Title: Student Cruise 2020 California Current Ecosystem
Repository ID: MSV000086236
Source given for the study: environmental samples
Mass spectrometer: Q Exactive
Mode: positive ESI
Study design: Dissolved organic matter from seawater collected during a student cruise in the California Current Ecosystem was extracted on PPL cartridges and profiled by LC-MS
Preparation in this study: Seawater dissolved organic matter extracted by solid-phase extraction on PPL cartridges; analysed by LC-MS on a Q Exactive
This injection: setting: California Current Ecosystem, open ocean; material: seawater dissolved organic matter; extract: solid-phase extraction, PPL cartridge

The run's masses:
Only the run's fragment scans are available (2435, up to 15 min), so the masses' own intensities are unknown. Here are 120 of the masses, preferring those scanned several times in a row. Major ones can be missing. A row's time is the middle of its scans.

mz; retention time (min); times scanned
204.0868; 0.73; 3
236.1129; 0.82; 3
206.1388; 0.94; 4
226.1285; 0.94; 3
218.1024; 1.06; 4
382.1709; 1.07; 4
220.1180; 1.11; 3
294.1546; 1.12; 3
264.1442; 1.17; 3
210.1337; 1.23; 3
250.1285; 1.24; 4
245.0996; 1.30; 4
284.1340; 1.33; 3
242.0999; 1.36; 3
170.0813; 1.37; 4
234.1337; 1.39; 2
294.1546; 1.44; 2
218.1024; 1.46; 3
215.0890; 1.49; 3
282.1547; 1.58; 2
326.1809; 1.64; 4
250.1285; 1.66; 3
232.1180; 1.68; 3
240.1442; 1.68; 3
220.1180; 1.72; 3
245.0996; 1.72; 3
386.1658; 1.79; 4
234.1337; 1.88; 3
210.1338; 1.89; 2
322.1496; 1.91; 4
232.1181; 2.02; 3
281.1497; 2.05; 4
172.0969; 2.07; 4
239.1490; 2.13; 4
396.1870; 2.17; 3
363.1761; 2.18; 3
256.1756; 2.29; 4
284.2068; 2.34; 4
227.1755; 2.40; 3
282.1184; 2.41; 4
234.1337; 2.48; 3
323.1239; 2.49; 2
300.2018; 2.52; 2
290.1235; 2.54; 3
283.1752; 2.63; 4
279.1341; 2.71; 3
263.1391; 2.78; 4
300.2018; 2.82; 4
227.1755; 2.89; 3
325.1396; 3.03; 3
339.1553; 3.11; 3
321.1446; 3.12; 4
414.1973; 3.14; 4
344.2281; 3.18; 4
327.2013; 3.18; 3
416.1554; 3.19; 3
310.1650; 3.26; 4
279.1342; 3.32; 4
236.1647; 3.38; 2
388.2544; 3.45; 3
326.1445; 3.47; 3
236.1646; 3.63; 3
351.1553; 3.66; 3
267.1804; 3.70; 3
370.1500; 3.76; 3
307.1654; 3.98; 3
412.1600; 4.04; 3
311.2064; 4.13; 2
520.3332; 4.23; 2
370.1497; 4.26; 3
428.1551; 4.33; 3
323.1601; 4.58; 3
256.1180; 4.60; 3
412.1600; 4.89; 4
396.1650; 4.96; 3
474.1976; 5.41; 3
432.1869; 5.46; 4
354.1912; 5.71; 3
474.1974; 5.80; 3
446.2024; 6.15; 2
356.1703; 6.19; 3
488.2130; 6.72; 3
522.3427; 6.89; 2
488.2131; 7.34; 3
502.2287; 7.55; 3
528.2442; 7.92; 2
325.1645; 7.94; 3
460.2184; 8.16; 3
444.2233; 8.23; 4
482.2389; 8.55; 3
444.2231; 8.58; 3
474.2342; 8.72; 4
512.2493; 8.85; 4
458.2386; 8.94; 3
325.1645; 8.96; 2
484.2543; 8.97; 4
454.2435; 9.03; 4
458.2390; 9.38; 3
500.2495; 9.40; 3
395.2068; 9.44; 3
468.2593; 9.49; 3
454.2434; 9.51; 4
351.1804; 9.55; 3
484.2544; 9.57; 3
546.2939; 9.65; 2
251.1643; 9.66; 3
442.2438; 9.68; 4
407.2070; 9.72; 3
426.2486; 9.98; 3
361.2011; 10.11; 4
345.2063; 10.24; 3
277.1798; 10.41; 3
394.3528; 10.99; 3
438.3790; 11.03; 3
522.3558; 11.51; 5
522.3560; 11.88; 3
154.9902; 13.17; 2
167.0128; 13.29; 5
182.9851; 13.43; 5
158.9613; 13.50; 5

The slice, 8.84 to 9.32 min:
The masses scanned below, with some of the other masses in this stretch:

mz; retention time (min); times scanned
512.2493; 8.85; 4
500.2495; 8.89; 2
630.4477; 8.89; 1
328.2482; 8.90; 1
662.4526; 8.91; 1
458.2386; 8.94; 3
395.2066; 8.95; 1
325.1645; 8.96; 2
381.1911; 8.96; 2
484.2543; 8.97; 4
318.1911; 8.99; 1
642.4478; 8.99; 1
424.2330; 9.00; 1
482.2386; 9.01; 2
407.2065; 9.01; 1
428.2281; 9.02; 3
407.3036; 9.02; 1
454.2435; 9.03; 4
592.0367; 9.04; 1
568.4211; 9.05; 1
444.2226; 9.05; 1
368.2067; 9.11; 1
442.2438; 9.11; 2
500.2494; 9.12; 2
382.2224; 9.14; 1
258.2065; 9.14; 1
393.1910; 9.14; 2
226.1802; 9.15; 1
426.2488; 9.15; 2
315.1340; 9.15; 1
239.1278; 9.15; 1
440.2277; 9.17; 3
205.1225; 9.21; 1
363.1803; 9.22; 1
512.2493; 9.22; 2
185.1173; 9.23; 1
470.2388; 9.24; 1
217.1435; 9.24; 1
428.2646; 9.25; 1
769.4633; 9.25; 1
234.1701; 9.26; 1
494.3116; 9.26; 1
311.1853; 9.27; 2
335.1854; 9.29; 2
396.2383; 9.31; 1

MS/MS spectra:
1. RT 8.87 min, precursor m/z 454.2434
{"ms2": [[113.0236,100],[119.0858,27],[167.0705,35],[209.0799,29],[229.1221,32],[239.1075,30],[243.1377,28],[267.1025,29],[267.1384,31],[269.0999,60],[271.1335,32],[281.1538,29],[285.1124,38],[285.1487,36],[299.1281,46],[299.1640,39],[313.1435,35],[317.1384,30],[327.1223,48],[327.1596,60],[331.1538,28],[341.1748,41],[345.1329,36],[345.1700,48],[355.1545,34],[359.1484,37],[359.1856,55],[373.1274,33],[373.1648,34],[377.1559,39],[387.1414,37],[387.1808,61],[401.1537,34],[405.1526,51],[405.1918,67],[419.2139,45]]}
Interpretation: Ion C23H36NO8+, likely [M+NH4]+ of C23H32O8; structure open.

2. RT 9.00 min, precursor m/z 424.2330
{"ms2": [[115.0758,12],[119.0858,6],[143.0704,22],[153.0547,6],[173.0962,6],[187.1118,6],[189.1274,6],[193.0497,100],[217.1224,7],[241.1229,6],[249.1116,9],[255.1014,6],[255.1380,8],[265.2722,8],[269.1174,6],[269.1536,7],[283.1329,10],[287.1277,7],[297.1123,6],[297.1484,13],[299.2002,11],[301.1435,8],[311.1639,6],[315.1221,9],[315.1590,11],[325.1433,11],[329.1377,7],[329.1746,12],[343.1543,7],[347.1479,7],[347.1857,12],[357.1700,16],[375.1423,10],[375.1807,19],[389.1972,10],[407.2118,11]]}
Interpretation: Ion C22H34NO7+, likely [M+NH4]+ of C22H30O7; structure open.
Fragment ions: 389.1972: C22H29O6+ | 375.1807: C21H27O6+ | 357.1700: C21H25O5+ | 347.1857: C20H27O5+ | 343.1543: C20H23O5+ | 217.1224: C14H17O2+ | 193.0497: C10H9O4+ | 189.1274: C13H17O+ | 187.1118: C13H15O+ | 173.0962: C12H13O+ | 153.0547: C8H9O3+ | 143.0704: C7H11O3+ | 119.0858: C9H11+ | 115.0758: C6H11O2+

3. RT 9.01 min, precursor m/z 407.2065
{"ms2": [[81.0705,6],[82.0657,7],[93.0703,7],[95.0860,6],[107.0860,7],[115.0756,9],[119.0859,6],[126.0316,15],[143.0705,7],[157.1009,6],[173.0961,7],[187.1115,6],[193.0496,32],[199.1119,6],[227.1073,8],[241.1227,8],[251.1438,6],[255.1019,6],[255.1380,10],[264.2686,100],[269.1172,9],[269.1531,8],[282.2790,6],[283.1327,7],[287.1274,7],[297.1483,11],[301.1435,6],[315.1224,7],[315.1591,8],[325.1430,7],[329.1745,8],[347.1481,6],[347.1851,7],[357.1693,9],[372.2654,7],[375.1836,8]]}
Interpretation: Comes out with scan 2, and the two masses fit one molecule, C22H30O7, as [M+NH4]+ there and [M+H]+ here. So this ion is probably C22H31O7+.

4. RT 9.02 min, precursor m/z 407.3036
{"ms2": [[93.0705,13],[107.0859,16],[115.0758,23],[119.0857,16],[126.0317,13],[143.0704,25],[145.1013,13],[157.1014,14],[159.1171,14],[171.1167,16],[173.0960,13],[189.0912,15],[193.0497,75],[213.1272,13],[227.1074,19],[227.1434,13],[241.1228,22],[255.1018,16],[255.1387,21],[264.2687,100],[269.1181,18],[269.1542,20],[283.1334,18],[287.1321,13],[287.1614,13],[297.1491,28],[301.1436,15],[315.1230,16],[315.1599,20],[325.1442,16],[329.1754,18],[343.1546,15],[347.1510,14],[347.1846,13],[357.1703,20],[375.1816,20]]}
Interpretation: By mass alone: 159.1171 C12H15+, 157.1014 C12H13+, 145.1013 C11H13+, 143.0704 C7H11O3+, 119.0857 C9H11+, 115.0758 C6H11O2+, 107.0859 C8H11+, 93.0705 C7H9+.

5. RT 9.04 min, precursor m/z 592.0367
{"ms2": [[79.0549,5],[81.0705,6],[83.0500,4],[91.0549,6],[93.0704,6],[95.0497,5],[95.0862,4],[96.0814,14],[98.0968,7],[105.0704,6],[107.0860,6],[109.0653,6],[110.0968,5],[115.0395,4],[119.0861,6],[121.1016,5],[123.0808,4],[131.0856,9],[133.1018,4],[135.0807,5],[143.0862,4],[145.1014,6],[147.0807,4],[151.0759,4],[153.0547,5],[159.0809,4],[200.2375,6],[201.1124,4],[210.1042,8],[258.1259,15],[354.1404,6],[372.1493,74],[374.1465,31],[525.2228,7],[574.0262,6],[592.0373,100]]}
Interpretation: By mass alone: 153.0547 C8H9O3+, 151.0759 C9H11O2+, 145.1014 C11H13+, 143.0862 C11H11+, 135.0807 C9H11O+, 133.1018 C10H13+, 131.0856 C10H11+, 123.0808 C8H11O+, 121.1016 C9H13+, 119.0861 C9H11+, 115.0395 C5H7O3+, 110.0968 C7H12N+, 109.0653 C7H9O+, 107.0860 C8H11+, 105.0704 C8H9+, 98.0968 C6H12N+, 96.0814 C6H10N+, 95.0862 C7H11+, 95.0497 C6H7O+, 93.0704 C7H9+, 91.0549 C7H7+, 81.0705 C6H9+, 79.0549 C6H7+.

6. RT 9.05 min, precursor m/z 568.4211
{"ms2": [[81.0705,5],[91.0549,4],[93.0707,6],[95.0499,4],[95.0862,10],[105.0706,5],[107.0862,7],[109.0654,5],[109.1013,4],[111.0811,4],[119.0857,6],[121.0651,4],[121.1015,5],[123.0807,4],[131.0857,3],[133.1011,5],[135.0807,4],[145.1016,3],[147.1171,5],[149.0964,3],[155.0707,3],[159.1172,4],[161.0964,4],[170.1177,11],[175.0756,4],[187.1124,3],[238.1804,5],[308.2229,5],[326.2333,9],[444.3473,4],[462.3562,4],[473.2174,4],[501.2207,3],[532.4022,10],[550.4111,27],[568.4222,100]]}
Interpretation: Composition C32H58NO7+; not identified further.
Fragment ions: 568.4222: C32H58NO7+ precursor | 550.4111: C32H56NO6+ | 532.4022: C32H54NO5+ | 326.2333: C18H32NO4+ | 308.2229: C18H30NO3+ | 238.1804: C14H24NO2+ | 187.1124: C13H15O+ | 175.0756: C11H11O2+ | 170.1177: C9H16NO2+ | 161.0964: C11H13O+ | 159.1172: C12H15+ | 155.0707: C8H11O3+ | 149.0964: C10H13O+ | 147.1171: C11H15+ | 145.1016: C11H13+ | 135.0807: C9H11O+ | 133.1011: C10H13+ | 131.0857: C10H11+ | 123.0807: C8H11O+ | 121.1015: C9H13+ | 121.0651: C8H9O+ | 119.0857: C9H11+ | 111.0811: C7H11O+ | 109.1013: C8H13+ | 109.0654: C7H9O+ | 107.0862: C8H11+ | 105.0706: C8H9+ | 95.0862: C7H11+ | 95.0499: C6H7O+ | 93.0707: C7H9+ | 91.0549: C7H7+ | 81.0705: C6H9+

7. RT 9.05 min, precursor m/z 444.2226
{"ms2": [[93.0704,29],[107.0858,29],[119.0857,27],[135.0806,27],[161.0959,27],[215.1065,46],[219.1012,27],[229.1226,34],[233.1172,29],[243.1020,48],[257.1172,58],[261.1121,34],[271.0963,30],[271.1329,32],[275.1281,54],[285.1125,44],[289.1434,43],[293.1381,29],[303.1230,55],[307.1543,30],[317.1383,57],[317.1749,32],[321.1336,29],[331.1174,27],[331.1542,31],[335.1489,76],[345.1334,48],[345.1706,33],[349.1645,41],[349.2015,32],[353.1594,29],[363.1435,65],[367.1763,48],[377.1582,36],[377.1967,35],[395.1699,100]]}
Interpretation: Ion C21H34NO9+, likely [M+NH4]+ of C21H30O9; structure open.

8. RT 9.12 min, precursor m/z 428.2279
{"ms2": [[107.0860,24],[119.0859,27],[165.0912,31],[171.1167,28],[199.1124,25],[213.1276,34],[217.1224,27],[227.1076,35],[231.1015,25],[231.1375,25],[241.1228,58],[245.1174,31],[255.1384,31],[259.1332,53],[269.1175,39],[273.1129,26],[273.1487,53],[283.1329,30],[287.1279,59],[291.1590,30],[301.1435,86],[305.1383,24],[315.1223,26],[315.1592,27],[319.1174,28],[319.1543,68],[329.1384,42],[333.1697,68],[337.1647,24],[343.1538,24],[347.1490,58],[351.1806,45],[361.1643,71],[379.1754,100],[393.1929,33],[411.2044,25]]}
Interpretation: Ion C21H34NO8+, likely [M+NH4]+ of C21H30O8; structure open.
Fragment ions: 393.1929: C21H29O7+ | 379.1754: C20H27O7+ | 351.1806: C19H27O6+ | 347.1490: C19H23O6+ | 337.1647: C18H25O6+ | 319.1543: C18H23O5+ | 315.1592: C19H23O4+ | 301.1435: C18H21O4+ | 283.1329: C18H19O3+ | 231.1015: C14H15O3+ | 227.1076: C15H15O2+ | 217.1224: C14H17O2+ | 213.1276: C15H17O+ | 199.1124: C14H15O+ | 171.1167: C13H15+ | 165.0912: C10H13O2+ | 119.0859: C9H11+ | 107.0860: C8H11+

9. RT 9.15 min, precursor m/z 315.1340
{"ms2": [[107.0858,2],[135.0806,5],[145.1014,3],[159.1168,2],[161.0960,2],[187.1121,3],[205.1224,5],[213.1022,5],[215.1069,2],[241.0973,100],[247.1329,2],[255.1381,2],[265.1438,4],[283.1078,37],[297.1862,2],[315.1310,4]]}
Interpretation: Ion C17H19N2O4+, likely [M+H]+ of C17H18N2O4; structure open.
Fragment ions: 283.1078: C16H15N2O3+ | 241.0973: C14H13N2O2+ | 213.1022: C13H13N2O+ | 205.1224: C13H17O2+ | 135.0806: C9H11O+

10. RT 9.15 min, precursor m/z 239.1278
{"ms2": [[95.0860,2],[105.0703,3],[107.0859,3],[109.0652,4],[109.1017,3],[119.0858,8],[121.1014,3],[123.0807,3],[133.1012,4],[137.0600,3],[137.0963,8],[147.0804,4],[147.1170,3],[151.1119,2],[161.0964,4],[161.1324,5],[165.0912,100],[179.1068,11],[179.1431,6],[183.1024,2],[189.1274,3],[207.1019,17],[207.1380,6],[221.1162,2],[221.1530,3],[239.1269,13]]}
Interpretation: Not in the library, but it fragments like Methyl jasmonate (CCC=CCC1C(=O)CCC1CC(=O)OC) offset by +13.9793 = +O -H2. Ion C13H19O4+, neutral C13H18O4. The scaffold is a hypothesis.
Fragment ions: 239.1269: C13H19O4+ precursor | 207.1019: C12H15O3+ | 179.1068: C11H15O2+ | 165.0912: C10H13O2+ | 161.1324: C12H17+ | 161.0964: C11H13O+ | 151.1119: C10H15O+ | 147.1170: C11H15+ | 147.0804: C10H11O+ | 137.0963: C9H13O+ | 137.0600: C8H9O2+ | 133.1012: C10H13+ | 123.0807: C8H11O+ | 121.1014: C9H13+ | 119.0858: C9H11+ | 109.1017: C8H13+ | 109.0652: C7H9O+ | 107.0859: C8H11+ | 105.0703: C8H9+ | 95.0860: C7H11+

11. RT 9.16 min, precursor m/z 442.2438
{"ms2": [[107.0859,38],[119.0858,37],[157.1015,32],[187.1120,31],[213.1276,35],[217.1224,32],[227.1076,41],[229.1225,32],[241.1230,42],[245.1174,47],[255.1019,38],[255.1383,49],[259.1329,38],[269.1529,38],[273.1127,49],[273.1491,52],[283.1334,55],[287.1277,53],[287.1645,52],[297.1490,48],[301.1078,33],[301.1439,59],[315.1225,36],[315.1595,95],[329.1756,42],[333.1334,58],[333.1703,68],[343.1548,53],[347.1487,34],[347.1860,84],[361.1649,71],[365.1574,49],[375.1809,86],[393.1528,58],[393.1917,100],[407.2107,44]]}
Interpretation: Ion C22H36NO8+, likely [M+NH4]+ of C22H32O8; structure open.
Fragment ions: 393.1917: C21H29O7+ | 375.1809: C21H27O6+ | 361.1649: C20H25O6+ | 347.1860: C20H27O5+ | 343.1548: C20H23O5+ | 333.1703: C19H25O5+ | 329.1756: C20H25O4+ | 315.1595: C19H23O4+ | 297.1490: C19H21O3+ | 241.1230: C16H17O2+ | 229.1225: C15H17O2+ | 227.1076: C15H15O2+ | 217.1224: C14H17O2+ | 213.1276: C15H17O+ | 187.1120: C13H15O+ | 157.1015: C12H13+ | 119.0858: C9H11+ | 107.0859: C8H11+

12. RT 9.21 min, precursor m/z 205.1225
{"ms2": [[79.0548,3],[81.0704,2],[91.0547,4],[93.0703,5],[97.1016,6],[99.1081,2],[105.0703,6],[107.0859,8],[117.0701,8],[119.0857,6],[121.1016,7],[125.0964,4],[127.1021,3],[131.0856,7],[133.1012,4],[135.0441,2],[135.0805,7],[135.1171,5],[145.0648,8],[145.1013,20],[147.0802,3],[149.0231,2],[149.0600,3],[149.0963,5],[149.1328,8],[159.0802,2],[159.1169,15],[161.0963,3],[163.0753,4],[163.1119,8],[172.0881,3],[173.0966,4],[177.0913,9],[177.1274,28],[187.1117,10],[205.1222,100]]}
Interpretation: Composition C13H17O2+; not identified further.
Fragment ions: 205.1222: C13H17O2+ precursor | 187.1117: C13H15O+ | 177.1274: C12H17O+ | 177.0913: C11H13O2+ | 173.0966: C12H13O+ | 172.0881: C12H12O+• | 163.1119: C11H15O+ | 163.0753: C10H11O2+ | 161.0963: C11H13O+ | 159.1169: C12H15+ | 159.0802: C11H11O+ | 149.1328: C11H17+ | 149.0963: C10H13O+ | 149.0600: C9H9O2+ | 147.0802: C10H11O+ | 145.1013: C11H13+ | 145.0648: C10H9O+ | 135.1171: C10H15+ | 135.0805: C9H11O+ | 135.0441: C8H7O2+ | 133.1012: C10H13+ | 131.0856: C10H11+ | 125.0964: C8H13O+ | 121.1016: C9H13+ | 119.0857: C9H11+ | 117.0701: C9H9+ | 107.0859: C8H11+ | 105.0703: C8H9+ | 97.1016: C7H13+ | 93.0703: C7H9+ | 91.0547: C7H7+ | 81.0704: C6H9+ | 79.0548: C6H7+

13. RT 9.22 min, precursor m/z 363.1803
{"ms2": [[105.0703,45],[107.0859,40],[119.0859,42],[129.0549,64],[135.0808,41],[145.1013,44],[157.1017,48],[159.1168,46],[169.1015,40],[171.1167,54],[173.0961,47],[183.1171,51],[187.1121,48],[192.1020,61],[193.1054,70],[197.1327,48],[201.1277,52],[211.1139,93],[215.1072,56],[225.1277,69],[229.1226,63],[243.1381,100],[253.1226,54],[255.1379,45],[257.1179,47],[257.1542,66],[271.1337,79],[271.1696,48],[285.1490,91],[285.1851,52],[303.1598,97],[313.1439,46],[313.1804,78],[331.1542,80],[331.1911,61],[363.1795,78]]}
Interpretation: Ion C20H27O6+, likely [M+H]+ of C20H26O6; structure open.
Fragment ions: 363.1795: C20H27O6+ precursor | 331.1542: C19H23O5+ | 313.1439: C19H21O4+ | 303.1598: C18H23O4+ | 285.1851: C19H25O2+ | 285.1490: C18H21O3+ | 271.1696: C18H23O2+ | 271.1337: C17H19O3+ | 257.1542: C17H21O2+ | 257.1179: C16H17O3+ | 255.1379: C17H19O2+ | 253.1226: C17H17O2+ | 243.1381: C16H19O2+ | 229.1226: C15H17O2+ | 225.1277: C16H17O+ | 215.1072: C14H15O2+ | 201.1277: C14H17O+ | 197.1327: C15H17+ | 187.1121: C13H15O+ | 183.1171: C14H15+ | 173.0961: C12H13O+ | 171.1167: C13H15+ | 169.1015: C13H13+ | 159.1168: C12H15+ | 157.1017: C12H13+ | 145.1013: C11H13+ | 135.0808: C9H11O+ | 129.0549: C6H9O3+ | 119.0859: C9H11+ | 107.0859: C8H11+ | 105.0703: C8H9+

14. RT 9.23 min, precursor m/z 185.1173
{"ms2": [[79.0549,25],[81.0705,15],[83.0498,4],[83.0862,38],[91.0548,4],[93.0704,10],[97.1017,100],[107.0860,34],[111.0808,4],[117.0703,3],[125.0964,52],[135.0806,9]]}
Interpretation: Tentatively COC(=O)CCCCCCCC(=O)O (C10H18O4, [M+H-H2O]+).
Fragment ions: 135.0806: C9H11O+ | 125.0964: C8H13O+ | 107.0860: C8H11+ | 97.1017: C7H13+ | 93.0704: C7H9+ | 83.0862: C6H11+ | 83.0498: C5H7O+ | 81.0705: C6H9+ | 79.0549: C6H7+
Structure candidates for C10H18O4 [M+H-H2O]+, most likely first: COC(=O)CCCCCCCC(=O)O: 0.60 | Sebacic acid, O=C(O)CCCCCCCCC(=O)O: 0.06 | not listed: 0.34

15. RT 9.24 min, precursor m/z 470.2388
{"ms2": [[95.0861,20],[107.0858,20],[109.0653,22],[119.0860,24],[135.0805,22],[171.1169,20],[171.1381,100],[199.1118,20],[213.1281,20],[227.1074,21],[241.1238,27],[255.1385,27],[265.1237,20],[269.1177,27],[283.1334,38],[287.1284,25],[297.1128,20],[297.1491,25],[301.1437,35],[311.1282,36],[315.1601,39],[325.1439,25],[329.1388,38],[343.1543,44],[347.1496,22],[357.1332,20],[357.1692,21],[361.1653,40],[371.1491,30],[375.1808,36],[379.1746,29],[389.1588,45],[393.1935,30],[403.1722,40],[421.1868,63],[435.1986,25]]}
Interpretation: Ion C23H36NO9+, likely [M+NH4]+ of C23H32O9; structure open.
Fragment ions: 421.1868: C22H29O8+ | 375.1808: C21H27O6+ | 371.1491: C21H23O6+ | 361.1653: C20H25O6+ | 343.1543: C20H23O5+ | 325.1439: C20H21O4+ | 255.1385: C17H19O2+ | 241.1238: C16H17O2+ | 227.1074: C15H15O2+ | 213.1281: C15H17O+ | 199.1118: C14H15O+ | 171.1381: C10H19O2+ | 171.1169: C13H15+ | 135.0805: C9H11O+ | 119.0860: C9H11+ | 109.0653: C7H9O+ | 107.0858: C8H11+ | 95.0861: C7H11+

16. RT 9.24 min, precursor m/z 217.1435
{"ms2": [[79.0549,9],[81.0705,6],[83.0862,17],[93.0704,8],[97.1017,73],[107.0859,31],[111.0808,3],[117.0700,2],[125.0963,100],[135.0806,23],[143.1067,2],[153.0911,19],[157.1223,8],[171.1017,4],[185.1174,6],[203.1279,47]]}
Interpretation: Likely Dimethyl azelate, COC(=O)CCCCCCCC(=O)OC (C11H20O4, [M+H]+). Likely class: Fatty Acyls.
Fragment ions: 203.1279: C10H19O4+ | 185.1174: C10H17O3+ | 171.1017: C9H15O3+ | 157.1223: C9H17O2+ | 153.0911: C9H13O2+ | 135.0806: C9H11O+ | 125.0963: C8H13O+ | 107.0859: C8H11+ | 97.1017: C7H13+ | 93.0704: C7H9+ | 83.0862: C6H11+ | 81.0705: C6H9+ | 79.0549: C6H7+
Structure candidates for C11H20O4 [M+H]+, most likely first: Dimethyl azelate, COC(=O)CCCCCCCC(=O)OC: 0.71 | 10-Methoxy-10-oxodecanoic acid, COC(=O)CCCCCCCCC(=O)O: 0.04 | not listed: 0.25

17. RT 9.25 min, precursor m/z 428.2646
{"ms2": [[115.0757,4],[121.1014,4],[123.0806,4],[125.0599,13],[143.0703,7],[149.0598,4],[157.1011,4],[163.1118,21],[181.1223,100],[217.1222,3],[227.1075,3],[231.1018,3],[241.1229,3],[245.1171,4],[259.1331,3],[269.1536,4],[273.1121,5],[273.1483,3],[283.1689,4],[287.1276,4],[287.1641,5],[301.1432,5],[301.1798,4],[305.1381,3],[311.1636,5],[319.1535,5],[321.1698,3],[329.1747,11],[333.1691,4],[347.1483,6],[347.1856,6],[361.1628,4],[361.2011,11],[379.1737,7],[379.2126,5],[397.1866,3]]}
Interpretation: Ion C22H38NO7+, likely [M+NH4]+ of C22H34O7; structure open.
Fragment ions: 379.2126: C21H31O6+ | 361.2011: C21H29O5+ | 347.1856: C20H27O5+ | 181.1223: C11H17O2+ | 163.1118: C11H15O+ | 143.0703: C7H11O3+ | 125.0599: C7H9O2+ | 115.0757: C6H11O2+

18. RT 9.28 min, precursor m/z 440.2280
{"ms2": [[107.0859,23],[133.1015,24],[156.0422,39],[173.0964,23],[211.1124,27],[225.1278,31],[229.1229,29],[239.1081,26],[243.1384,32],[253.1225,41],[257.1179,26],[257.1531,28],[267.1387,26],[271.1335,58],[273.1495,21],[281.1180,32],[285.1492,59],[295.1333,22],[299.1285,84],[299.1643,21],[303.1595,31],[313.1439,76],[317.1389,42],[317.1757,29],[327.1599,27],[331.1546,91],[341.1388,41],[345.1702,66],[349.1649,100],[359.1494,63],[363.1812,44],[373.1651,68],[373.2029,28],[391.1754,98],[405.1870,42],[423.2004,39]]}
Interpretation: Ion C22H34NO8+, likely [M+NH4]+ of C22H30O8; structure open.
Fragment ions: 391.1754: C21H27O7+ | 373.1651: C21H25O6+ | 363.1812: C20H27O6+ | 359.1494: C20H23O6+ | 349.1649: C19H25O6+ | 345.1702: C20H25O5+ | 341.1388: C20H21O5+ | 331.1546: C19H23O5+ | 327.1599: C20H23O4+ | 317.1757: C19H25O4+ | 313.1439: C19H21O4+ | 303.1595: C18H23O4+ | 299.1643: C19H23O3+ | 295.1333: C19H19O3+ | 273.1495: C17H21O3+ | 243.1384: C16H19O2+ | 239.1081: C16H15O2+ | 229.1229: C15H17O2+ | 225.1278: C16H17O+ | 211.1124: C15H15O+ | 173.0964: C12H13O+ | 156.0422: C7H8O4+• | 133.1015: C10H13+ | 107.0859: C8H11+

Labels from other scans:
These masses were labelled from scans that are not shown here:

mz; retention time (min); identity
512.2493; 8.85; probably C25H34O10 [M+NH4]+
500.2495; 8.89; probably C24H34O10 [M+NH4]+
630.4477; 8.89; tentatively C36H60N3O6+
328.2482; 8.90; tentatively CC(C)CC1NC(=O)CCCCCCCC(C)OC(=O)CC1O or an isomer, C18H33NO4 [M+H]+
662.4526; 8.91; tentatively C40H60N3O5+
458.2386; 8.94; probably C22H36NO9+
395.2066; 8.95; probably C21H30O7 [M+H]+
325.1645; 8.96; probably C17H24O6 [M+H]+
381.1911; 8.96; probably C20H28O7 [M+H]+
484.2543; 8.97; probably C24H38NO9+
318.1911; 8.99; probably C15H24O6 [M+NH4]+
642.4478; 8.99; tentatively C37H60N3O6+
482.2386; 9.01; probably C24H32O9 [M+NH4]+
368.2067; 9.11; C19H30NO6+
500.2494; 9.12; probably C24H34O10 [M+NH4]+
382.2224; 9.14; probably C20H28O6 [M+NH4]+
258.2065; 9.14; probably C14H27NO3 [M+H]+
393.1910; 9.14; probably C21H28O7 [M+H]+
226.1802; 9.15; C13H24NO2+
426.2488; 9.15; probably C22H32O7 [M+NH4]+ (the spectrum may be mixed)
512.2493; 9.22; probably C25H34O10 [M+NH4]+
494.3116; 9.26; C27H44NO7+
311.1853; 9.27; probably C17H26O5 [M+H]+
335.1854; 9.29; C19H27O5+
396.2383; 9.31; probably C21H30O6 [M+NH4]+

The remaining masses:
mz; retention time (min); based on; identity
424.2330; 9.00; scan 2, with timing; probably [M+NH4]+ of the molecule that gives 407.2065 (C22H30O7)
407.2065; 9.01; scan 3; probably C22H30O7 [M+H]+ (the spectrum may be mixed)
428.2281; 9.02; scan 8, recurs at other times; probably C21H30O8 [M+NH4]+ (perhaps background, or a peak's tail)
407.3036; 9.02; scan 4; unlabelled
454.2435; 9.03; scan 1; probably C23H32O8 [M+NH4]+
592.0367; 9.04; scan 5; unlabelled
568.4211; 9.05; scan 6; C32H58NO7+
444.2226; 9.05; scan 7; probably C21H30O9 [M+NH4]+
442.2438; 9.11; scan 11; probably C22H32O8 [M+NH4]+
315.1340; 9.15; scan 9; probably C17H18N2O4 [M+H]+
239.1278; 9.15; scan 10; C13H19O4+
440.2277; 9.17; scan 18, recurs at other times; probably C22H30O8 [M+NH4]+ (perhaps background, or a peak's tail)
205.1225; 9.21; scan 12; C13H17O2+
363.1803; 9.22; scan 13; probably C20H26O6 [M+H]+
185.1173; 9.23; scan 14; tentatively COC(=O)CCCCCCCC(=O)O, C10H18O4 [M+H-H2O]+
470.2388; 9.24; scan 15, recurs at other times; probably C23H32O9 [M+NH4]+ (perhaps background, or a peak's tail)
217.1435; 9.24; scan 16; likely Dimethyl azelate, C11H20O4 [M+H]+
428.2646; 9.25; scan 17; probably C22H34O7 [M+NH4]+
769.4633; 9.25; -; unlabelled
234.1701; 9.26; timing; probably [M+NH4]+ of the molecule that gives 217.1435 (likely Dimethyl azelate)

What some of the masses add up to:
- At 9.01 min, 2 masses probably come from one molecule, C22H30O7: 407.2065 [M+H]+ and 424.2330 [M+NH4]+.
- At 9.24 min, 2 masses probably come from one molecule, likely Dimethyl azelate (C11H20O4): 217.1435 [M+H]+ and 234.1701 [M+NH4]+.